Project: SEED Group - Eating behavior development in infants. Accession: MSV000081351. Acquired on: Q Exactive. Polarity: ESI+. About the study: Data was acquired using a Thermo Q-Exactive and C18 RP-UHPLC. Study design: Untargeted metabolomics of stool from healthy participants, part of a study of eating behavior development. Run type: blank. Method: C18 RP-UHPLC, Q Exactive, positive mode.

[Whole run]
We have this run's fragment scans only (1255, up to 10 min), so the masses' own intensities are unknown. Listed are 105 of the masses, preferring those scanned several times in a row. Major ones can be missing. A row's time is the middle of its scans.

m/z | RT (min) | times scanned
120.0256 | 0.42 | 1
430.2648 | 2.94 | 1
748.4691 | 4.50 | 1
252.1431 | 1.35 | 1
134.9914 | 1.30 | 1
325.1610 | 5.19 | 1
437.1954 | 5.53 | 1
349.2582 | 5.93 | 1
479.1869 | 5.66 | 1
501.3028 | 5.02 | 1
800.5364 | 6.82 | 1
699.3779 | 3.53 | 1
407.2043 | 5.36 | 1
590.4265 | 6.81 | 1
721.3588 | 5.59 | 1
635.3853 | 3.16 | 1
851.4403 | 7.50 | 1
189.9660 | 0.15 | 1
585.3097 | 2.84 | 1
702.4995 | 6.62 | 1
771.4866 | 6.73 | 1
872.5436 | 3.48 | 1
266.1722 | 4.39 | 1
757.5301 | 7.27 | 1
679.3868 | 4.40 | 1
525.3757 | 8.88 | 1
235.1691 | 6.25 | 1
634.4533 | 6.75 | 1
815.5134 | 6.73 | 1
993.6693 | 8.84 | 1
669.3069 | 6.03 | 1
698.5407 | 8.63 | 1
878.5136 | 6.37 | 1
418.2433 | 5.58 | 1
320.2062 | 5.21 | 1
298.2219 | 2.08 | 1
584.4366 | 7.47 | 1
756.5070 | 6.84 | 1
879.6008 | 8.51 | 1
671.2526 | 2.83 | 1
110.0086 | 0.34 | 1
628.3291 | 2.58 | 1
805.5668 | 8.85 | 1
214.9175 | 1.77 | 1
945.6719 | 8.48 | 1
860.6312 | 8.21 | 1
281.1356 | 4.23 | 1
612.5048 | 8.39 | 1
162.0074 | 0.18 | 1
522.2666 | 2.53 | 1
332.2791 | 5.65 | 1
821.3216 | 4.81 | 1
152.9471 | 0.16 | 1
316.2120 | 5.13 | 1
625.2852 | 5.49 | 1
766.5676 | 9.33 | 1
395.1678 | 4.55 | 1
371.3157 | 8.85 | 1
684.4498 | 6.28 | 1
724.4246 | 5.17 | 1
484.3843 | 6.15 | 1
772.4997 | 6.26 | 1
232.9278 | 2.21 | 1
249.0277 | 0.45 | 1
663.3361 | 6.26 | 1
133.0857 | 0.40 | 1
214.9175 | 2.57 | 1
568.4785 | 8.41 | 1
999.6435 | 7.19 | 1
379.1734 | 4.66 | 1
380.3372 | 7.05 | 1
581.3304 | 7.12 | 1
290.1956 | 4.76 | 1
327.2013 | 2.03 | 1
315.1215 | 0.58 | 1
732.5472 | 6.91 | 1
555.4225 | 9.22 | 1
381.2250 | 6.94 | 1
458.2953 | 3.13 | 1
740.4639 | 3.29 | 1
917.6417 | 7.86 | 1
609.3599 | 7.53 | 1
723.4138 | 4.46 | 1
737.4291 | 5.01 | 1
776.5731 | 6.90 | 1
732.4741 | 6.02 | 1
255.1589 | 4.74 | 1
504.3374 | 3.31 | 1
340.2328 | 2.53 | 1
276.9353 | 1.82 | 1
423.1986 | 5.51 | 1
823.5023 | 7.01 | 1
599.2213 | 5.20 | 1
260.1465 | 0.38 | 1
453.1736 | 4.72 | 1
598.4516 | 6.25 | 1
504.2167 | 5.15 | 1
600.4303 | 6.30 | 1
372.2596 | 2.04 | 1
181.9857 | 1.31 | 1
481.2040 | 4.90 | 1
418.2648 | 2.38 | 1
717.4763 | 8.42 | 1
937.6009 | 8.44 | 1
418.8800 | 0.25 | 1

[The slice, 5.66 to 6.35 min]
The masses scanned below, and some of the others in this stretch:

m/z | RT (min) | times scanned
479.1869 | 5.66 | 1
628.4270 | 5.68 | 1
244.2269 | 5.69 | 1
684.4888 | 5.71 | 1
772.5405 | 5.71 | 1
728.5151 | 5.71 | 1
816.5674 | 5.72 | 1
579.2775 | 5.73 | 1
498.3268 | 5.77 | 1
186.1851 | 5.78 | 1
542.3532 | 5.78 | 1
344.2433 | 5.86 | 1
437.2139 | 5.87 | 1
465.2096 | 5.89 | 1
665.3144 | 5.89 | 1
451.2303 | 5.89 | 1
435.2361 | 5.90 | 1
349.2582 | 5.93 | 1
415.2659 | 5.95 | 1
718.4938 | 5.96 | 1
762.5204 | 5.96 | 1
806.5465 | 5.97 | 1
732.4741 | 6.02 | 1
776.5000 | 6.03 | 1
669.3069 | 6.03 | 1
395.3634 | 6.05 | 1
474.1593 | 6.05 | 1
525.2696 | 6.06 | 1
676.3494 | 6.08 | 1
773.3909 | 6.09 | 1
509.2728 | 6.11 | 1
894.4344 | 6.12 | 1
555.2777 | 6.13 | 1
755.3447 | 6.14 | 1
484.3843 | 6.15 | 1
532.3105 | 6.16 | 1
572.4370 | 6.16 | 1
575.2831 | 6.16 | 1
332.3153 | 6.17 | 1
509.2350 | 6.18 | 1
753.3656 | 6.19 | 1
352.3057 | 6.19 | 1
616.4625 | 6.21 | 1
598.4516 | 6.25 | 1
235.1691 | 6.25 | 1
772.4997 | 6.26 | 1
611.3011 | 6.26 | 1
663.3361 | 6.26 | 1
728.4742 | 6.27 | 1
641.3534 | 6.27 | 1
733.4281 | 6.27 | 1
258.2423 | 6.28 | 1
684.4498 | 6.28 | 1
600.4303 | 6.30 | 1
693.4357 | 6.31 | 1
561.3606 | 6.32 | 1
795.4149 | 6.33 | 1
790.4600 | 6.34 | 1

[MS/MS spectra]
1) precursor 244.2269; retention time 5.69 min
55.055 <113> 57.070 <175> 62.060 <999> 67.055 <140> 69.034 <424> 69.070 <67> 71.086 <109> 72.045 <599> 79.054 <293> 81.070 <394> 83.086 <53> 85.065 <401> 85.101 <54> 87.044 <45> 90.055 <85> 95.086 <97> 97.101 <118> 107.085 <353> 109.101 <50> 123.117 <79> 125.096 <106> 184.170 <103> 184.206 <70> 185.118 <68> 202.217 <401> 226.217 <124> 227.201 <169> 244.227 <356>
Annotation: Level 3: NAE 12:0 | C14H29NO2 | [M+H]+.
Annotated peaks: 55.055 C4H7+; 57.070 C4H9+; 62.060 C2H8NO+; 67.055 C5H7+; 69.034 C4H5O+; 69.070 C5H9+; 71.086 C5H11+; 72.045 C3H6NO+; 79.054 C6H7+; 81.070 C6H9+; 83.086 C6H11+; 85.065 C5H9O+; 85.101 C6H13+; 87.044 C4H7O2+; 90.055 C3H8NO2+; 95.086 C7H11+; 97.101 C7H13+; 107.085 C8H11+; 109.101 C8H13+; 123.117 C9H15+; 125.096 C8H13O+; 184.170 C11H22NO+ (loss of C3H8O); 184.206 C12H26N+ (loss of C2H4O2); 202.217 C12H28NO+ (loss of C2H2O); 226.217 C14H28NO+ (loss of H2O); 227.201 C14H27O2+ (loss of NH3); 244.227 C14H30NO2+ precursor

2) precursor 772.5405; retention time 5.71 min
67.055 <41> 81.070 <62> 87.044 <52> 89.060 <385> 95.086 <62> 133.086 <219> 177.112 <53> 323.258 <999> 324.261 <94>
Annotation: By mass alone: 95.086 C7H11+, 89.060 C4H9O2+, 87.044 C4H7O2+, 81.070 C6H9+. Commonly read as 89.060 (polyethylene glycol unit), though other structures fit.

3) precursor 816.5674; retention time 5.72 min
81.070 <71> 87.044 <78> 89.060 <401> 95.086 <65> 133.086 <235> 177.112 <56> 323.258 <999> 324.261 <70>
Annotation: By mass alone: 95.086 C7H11+, 89.060 C4H9O2+, 87.044 C4H7O2+, 81.070 C6H9+. Commonly read as 89.060 (polyethylene glycol unit), though other structures fit.

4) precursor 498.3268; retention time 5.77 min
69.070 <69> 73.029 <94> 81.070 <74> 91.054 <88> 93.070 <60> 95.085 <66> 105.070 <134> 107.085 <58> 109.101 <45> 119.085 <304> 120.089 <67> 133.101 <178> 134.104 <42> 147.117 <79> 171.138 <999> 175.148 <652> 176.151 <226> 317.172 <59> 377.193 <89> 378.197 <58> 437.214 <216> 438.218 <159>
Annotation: Likely formula C23H44O10 ([M+NH4]+, ion C23H48NO10+). Likely class: Carboxylic acids and derivatives.
Ranked candidates for C23H44O10 [M+NH4]+: CCCCCCCC(=O)OCCOCCOCCOCCOCCOCCOCC(=O)OC: 18%; CCCCCCCC(=O)OCCOCCOCCOCCOCCOCCOCCC(=O)O: 11%; CCCCC(CC)C(=O)OCCOCCOCCOCCOCCOCCOCCC(=O)O: 10%; other: 61%
Annotated peaks: 69.070 C5H9+; 73.029 C3H5O2+; 81.070 C6H9+; 91.054 C7H7+; 93.070 C7H9+; 95.085 C7H11+; 105.070 C8H9+; 107.085 C8H11+; 109.101 C8H13+; 119.085 C9H11+; 147.117 C11H15+; 171.138 C10H19O2+; 175.148 C13H19+

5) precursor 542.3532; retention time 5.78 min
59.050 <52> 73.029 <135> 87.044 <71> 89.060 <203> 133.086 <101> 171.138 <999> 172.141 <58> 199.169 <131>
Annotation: Likely formula C25H48O11 ([M+NH4]+, ion C25H52NO11+).
Ranked candidates for C25H48O11 [M+NH4]+: CCCCCCCC(=O)OCCOCCOCCOCCOCCOCCOCCOCCC(=O)O: 17%; CCCCCCCC(=O)OCCOCCOCCOCCOCCOCCOCCOCC(=O)OC: 13%; CCCCC(CC)C(=O)OCCOCCOCCOCCOCCOCCOCCOCCC(=O)O: 7%; other: 63%
Annotated peaks: 59.050 C3H7O+; 73.029 C3H5O2+; 87.044 C4H7O2+; 89.060 C4H9O2+; 171.138 C10H19O2+; 199.169 C12H23O2+

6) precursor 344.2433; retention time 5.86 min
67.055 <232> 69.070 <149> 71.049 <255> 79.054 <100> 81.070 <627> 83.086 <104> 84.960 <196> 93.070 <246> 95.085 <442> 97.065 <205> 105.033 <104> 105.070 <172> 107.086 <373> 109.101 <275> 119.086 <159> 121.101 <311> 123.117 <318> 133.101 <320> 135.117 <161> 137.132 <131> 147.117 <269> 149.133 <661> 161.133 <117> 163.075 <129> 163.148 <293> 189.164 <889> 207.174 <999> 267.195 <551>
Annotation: Likely formula C18H30O5 ([M+NH4]+, ion C18H34NO5+).
Annotated peaks: 67.055 C5H7+; 69.070 C5H9+; 71.049 C4H7O+; 79.054 C6H7+; 81.070 C6H9+; 83.086 C6H11+; 93.070 C7H9+; 95.085 C7H11+; 97.065 C6H9O+; 105.033 C7H5O+; 105.070 C8H9+; 107.086 C8H11+; 109.101 C8H13+; 119.086 C9H11+; 121.101 C9H13+; 123.117 C9H15+; 135.117 C10H15+; 137.132 C10H17+; 147.117 C11H15+; 149.133 C11H17+; 161.133 C12H17+; 163.075 C10H11O2+; 163.148 C12H19+; 189.164 C14H21+; 207.174 C14H23O+; 267.195 C16H27O3+ (loss of C2H7NO2)

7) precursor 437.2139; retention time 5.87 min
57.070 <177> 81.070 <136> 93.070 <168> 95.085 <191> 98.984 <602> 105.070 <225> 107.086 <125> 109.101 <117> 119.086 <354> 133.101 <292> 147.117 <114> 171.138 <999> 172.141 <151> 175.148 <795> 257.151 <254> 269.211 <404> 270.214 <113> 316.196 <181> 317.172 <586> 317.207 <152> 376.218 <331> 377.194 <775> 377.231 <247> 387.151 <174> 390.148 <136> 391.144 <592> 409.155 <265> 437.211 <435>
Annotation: Likely formula C21H34O8 ([M+Na]+, ion C21H34NaO8+).
Annotated peaks: 57.070 C4H9+; 81.070 C6H9+; 93.070 C7H9+; 95.085 C7H11+; 105.070 C8H9+; 107.086 C8H11+; 109.101 C8H13+; 119.086 C9H11+; 147.117 C11H15+; 171.138 C10H19O2+; 175.148 C13H19+; 257.151 C15H22NaO2+; 269.211 C16H29O3+; 317.172 C17H26NaO4+; 317.207 C18H30NaO3+; 377.194 C19H30NaO6+ (loss of C2H4O2); 437.211 C21H34NaO8+ precursor

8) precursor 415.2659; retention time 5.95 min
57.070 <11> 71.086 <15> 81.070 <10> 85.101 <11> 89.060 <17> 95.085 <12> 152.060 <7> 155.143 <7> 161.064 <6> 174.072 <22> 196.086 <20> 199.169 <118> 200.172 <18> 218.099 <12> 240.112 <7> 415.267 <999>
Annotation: Likely formula C20H40O7 ([M+Na]+, ion C20H40NaO7+). This ion alone may not settle the call.
Annotated peaks: 57.070 C4H9+; 71.086 C5H11+; 81.070 C6H9+; 85.101 C6H13+; 89.060 C4H9O2+; 95.085 C7H11+; 155.143 C10H19O+; 199.169 C12H23O2+; 415.267 C20H40NaO7+ precursor

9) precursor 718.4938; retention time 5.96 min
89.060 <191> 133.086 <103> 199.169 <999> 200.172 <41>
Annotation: Tentatively CCCCCCCCCC(=O)OCCOCCOCCOCCOCCOCCOCCOCCOCCOCCOCCOCCO (C34H68O14, [M+NH4]+). Likely class: Fatty Acyls.
Ranked candidates for C34H68O14 [M+NH4]+: CCCCCCCCCC(=O)OCCOCCOCCOCCOCCOCCOCCOCCOCCOCCOCCOCCO: 62%; other: 38%
Annotated peaks: 89.060 C4H9O2+; 199.169 C12H23O2+

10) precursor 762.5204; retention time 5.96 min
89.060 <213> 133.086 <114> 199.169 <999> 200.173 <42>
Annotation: [M+NH4]+ of C36H72O15, probably CCCCCCCCCC(=O)OCCOCCOCCOCCOCCOCCOCCOCCOCCOCCOCCOCCOCCO. Likely class: Fatty Acyls.
Ranked candidates for C36H72O15 [M+NH4]+: CCCCCCCCCC(=O)OCCOCCOCCOCCOCCOCCOCCOCCOCCOCCOCCOCCOCCO: 72%; other: 28%
Annotated peaks: 89.060 C4H9O2+; 199.169 C12H23O2+

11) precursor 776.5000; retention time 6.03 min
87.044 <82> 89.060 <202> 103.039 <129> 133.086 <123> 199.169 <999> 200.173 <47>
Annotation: Likely formula C36H70O16 ([M+NH4]+, ion C36H74NO16+). Likely class: Carboxylic acids and derivatives.
Ranked candidates for C36H70O16 [M+NH4]+: CCCCCCCCCC(=O)OCCOCCOCCOCCOCCOCCOCCOCCOCCOCCOCCOCCOCC(=O)O: 45%; CCCCCCCCCC(=O)OCCOC(=O)COCCOCCOCCOCCOCCOCCOCCOCCOCCOCCOCCO (in silico): 5%; other: 50%
Annotated peaks: 87.044 C4H7O2+; 89.060 C4H9O2+; 103.039 C4H7O3+; 199.169 C12H23O2+

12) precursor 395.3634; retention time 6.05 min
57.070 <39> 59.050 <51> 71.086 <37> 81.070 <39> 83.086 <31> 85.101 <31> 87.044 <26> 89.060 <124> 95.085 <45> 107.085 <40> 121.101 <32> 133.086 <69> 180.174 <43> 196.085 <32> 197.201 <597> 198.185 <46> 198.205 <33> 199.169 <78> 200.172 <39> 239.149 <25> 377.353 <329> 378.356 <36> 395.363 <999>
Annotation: Ion formula probably C24H47N2O2+.
Annotated peaks: 57.070 C4H9+; 59.050 C3H7O+; 71.086 C5H11+; 81.070 C6H9+; 83.086 C6H11+; 85.101 C6H13+; 87.044 C4H7O2+; 95.085 C7H11+; 107.085 C8H11+; 121.101 C9H13+; 180.174 C12H22N+; 197.201 C12H25N2+; 198.185 C12H24NO+; 199.169 C12H23O2+; 377.353 C24H45N2O+ (loss of H2O); 395.363 C24H47N2O2+ precursor

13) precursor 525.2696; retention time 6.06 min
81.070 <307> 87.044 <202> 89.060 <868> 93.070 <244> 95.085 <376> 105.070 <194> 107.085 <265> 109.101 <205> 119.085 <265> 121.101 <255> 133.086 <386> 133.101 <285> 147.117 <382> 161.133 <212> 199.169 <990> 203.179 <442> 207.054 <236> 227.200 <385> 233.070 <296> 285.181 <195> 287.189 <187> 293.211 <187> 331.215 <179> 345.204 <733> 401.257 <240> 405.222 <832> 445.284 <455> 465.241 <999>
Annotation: By mass alone: 161.133 C12H17+, 147.117 C11H15+, 121.101 C9H13+, 119.085 C9H11+, 109.101 C8H13+, 107.085 C8H11+, 105.070 C8H9+, 95.085 C7H11+, 93.070 C7H9+, 89.060 C4H9O2+, 87.044 C4H7O2+, 81.070 C6H9+. Commonly read as 89.060 (polyethylene glycol unit), though other structures fit.

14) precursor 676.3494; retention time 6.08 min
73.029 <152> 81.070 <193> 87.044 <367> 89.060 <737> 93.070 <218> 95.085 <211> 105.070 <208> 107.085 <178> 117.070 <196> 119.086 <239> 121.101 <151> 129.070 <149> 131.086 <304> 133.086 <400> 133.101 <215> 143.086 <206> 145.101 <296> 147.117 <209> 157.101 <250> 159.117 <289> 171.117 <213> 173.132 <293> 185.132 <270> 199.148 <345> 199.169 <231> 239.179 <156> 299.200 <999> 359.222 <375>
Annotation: By mass alone: 173.132 C13H17+, 171.117 C13H15+, 159.117 C12H15+, 157.101 C12H13+, 147.117 C11H15+, 145.101 C11H13+, 143.086 C11H11+, 131.086 C10H11+, 129.070 C10H9+, 121.101 C9H13+, 119.086 C9H11+, 117.070 C9H9+, 107.085 C8H11+, 105.070 C8H9+, 95.085 C7H11+, 93.070 C7H9+, 89.060 C4H9O2+, 87.044 C4H7O2+, 81.070 C6H9+, 73.029 C3H5O2+. Commonly read as 89.060 (polyethylene glycol unit), though other structures fit. Tentative formulas, best first: C39H50NO9+, score 0.14.

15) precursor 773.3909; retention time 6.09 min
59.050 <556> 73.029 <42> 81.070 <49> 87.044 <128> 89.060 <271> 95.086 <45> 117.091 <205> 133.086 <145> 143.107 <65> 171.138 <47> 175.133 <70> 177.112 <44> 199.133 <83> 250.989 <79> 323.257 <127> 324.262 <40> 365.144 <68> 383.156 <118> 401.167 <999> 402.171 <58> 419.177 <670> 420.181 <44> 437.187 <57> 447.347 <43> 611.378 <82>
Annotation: By mass alone: 143.107 C8H15O2+, 117.091 C6H13O2+, 89.060 C4H9O2+, 87.044 C4H7O2+, 59.050 C3H7O+. Commonly read as 89.060 (polyethylene glycol unit), though other structures fit.

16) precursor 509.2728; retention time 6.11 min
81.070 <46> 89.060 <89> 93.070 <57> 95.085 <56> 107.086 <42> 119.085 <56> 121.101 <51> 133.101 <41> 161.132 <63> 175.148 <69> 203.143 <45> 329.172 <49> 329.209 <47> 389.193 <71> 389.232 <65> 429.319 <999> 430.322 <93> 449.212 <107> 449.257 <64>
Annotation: By mass alone: 161.132 C12H17+, 121.101 C9H13+, 119.085 C9H11+, 95.085 C7H11+, 93.070 C7H9+, 89.060 C4H9O2+.

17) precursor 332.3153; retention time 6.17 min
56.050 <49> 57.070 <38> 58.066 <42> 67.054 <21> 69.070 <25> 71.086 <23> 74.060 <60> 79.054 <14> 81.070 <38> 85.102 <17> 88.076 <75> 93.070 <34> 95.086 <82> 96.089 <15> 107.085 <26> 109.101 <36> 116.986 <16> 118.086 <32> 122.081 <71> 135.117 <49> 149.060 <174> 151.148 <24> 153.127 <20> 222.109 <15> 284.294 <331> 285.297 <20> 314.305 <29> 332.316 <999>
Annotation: Ion formula probably C19H42NO3+.
Ranked candidates for C19H42NO3 [M]+: CCCCCCCCCCCCCCC[N+](O)(CCO)CCO (in silico): 14%; other: 86%
Annotated peaks: 56.050 C3H6N+; 57.070 C4H9+; 58.066 C3H8N+; 67.054 C5H7+; 69.070 C5H9+; 71.086 C5H11+; 74.060 C3H8NO+; 79.054 C6H7+; 81.070 C6H9+; 85.102 C6H13+; 88.076 C4H10NO+; 93.070 C7H9+; 95.086 C7H11+; 107.085 C8H11+; 109.101 C8H13+; 118.086 C5H12NO2+; 122.081 C4H12NO3+; 135.117 C10H15+; 151.148 C11H19+; 153.127 C10H17O+; 284.294 C18H38NO+ (loss of CH4O2); 314.305 C19H40NO2+ (loss of H2O); 332.316 C19H42NO3+ precursor

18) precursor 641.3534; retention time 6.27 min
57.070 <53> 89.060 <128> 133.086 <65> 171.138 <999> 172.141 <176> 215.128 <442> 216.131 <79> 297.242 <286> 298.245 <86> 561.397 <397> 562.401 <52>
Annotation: Mass differences fit SO3 to 561.397. By mass alone: 89.060 C4H9O2+, 57.070 C4H9+.

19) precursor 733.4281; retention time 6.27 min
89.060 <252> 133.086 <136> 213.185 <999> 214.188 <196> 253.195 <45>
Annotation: By mass alone: 89.060 C4H9O2+. Commonly read as 89.060 (polyethylene glycol unit), though other structures fit. Tentative formulas, best first: C37H66O12P+, score 0.20; C42H62NaO9+, score 0.14.

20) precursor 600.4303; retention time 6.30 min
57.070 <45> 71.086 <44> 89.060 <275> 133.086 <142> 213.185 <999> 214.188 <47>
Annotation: Likely formula C29H58O11 ([M+NH4]+, ion C29H62NO11+). Likely class: Fatty Acyls.
Ranked candidates for C29H58O11 [M+NH4]+: CCCCCCCCCCC(=O)OCCOCCOCCOCCOCCOCCOCCOCCOCCO (in silico): 19%; other: 81%
Annotated peaks: 57.070 C4H9+; 71.086 C5H11+; 89.060 C4H9O2+; 213.185 C13H25O2+

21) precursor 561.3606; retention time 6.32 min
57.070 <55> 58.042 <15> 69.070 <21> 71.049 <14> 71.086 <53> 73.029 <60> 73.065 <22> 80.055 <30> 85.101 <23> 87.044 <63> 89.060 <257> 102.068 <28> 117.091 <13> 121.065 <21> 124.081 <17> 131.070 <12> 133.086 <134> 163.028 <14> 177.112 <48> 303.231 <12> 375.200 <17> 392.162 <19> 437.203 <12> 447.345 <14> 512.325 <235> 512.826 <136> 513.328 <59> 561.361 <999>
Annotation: Likely formula C27H54O10 ([M+Na]+, ion C27H54NaO10+). This ion alone may not settle the call.
Annotated peaks: 57.070 C4H9+; 69.070 C5H9+; 71.049 C4H7O+; 71.086 C5H11+; 73.029 C3H5O2+; 73.065 C4H9O+; 85.101 C6H13+; 87.044 C4H7O2+; 89.060 C4H9O2+; 117.091 C6H13O2+; 121.065 C8H9O+; 131.070 C6H11O3+; 303.231 C20H31O2+; 375.200 C16H32NaO8+; 561.361 C27H54NaO10+ precursor

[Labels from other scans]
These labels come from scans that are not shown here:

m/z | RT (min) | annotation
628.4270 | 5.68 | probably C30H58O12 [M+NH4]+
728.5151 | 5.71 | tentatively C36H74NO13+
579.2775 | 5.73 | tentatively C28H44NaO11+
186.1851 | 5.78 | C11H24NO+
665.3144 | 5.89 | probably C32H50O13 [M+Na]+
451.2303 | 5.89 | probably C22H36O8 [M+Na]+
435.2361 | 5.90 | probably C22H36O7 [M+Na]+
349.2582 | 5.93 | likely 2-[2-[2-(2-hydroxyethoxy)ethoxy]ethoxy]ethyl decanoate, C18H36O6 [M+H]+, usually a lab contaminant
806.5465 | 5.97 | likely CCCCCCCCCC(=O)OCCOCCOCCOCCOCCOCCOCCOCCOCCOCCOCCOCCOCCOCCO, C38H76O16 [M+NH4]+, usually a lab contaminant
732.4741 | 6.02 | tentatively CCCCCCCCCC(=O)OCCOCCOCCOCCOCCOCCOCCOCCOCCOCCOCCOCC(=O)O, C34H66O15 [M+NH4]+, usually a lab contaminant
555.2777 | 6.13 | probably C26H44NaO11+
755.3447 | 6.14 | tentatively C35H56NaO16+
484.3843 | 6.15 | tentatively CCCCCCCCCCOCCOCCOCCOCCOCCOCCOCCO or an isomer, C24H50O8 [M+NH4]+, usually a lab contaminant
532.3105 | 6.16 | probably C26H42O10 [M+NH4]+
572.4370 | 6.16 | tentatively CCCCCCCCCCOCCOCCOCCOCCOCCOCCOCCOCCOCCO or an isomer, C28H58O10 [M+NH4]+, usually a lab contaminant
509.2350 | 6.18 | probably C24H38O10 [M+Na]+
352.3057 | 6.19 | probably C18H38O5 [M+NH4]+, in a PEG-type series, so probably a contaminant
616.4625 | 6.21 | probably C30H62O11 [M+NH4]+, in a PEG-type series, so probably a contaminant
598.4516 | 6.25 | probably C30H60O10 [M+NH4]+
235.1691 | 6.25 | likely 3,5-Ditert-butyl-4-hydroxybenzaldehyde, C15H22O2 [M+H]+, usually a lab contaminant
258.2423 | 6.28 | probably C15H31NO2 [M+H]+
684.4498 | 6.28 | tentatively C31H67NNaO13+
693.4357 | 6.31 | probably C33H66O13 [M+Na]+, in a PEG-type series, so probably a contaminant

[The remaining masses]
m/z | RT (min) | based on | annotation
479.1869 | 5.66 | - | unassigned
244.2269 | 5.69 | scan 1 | NAE 12:0, C14H29NO2 [M+H]+
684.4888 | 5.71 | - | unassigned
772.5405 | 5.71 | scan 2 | unassigned
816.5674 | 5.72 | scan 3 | unassigned
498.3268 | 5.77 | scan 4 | probably C23H44O10 [M+NH4]+
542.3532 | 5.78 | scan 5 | probably C25H48O11 [M+NH4]+
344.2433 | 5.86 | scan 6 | probably C18H30O5 [M+NH4]+
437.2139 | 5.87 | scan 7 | probably C21H34O8 [M+Na]+
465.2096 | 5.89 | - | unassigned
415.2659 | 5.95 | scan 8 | probably C20H40O7 [M+Na]+
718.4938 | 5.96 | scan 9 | tentatively CCCCCCCCCC(=O)OCCOCCOCCOCCOCCOCCOCCOCCOCCOCCOCCOCCO, C34H68O14 [M+NH4]+, usually a lab contaminant
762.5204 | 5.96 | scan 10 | likely CCCCCCCCCC(=O)OCCOCCOCCOCCOCCOCCOCCOCCOCCOCCOCCOCCOCCO, C36H72O15 [M+NH4]+, usually a lab contaminant
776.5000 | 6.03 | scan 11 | probably C36H70O16 [M+NH4]+
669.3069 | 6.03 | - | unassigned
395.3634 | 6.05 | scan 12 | tentatively C24H47N2O2+
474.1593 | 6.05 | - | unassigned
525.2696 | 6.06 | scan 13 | unassigned
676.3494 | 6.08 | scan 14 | unassigned
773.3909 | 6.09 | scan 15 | unassigned
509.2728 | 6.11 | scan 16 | unassigned
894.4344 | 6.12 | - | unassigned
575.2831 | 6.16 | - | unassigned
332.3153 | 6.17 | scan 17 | tentatively C19H42NO3+
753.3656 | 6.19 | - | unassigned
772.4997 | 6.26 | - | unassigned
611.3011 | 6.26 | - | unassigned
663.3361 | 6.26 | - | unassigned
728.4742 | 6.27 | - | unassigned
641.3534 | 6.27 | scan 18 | unassigned
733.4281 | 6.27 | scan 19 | unassigned
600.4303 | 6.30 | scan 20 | probably C29H58O11 [M+NH4]+
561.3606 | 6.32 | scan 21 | probably C27H54O10 [M+Na]+, in a PEG-type series, so probably a contaminant
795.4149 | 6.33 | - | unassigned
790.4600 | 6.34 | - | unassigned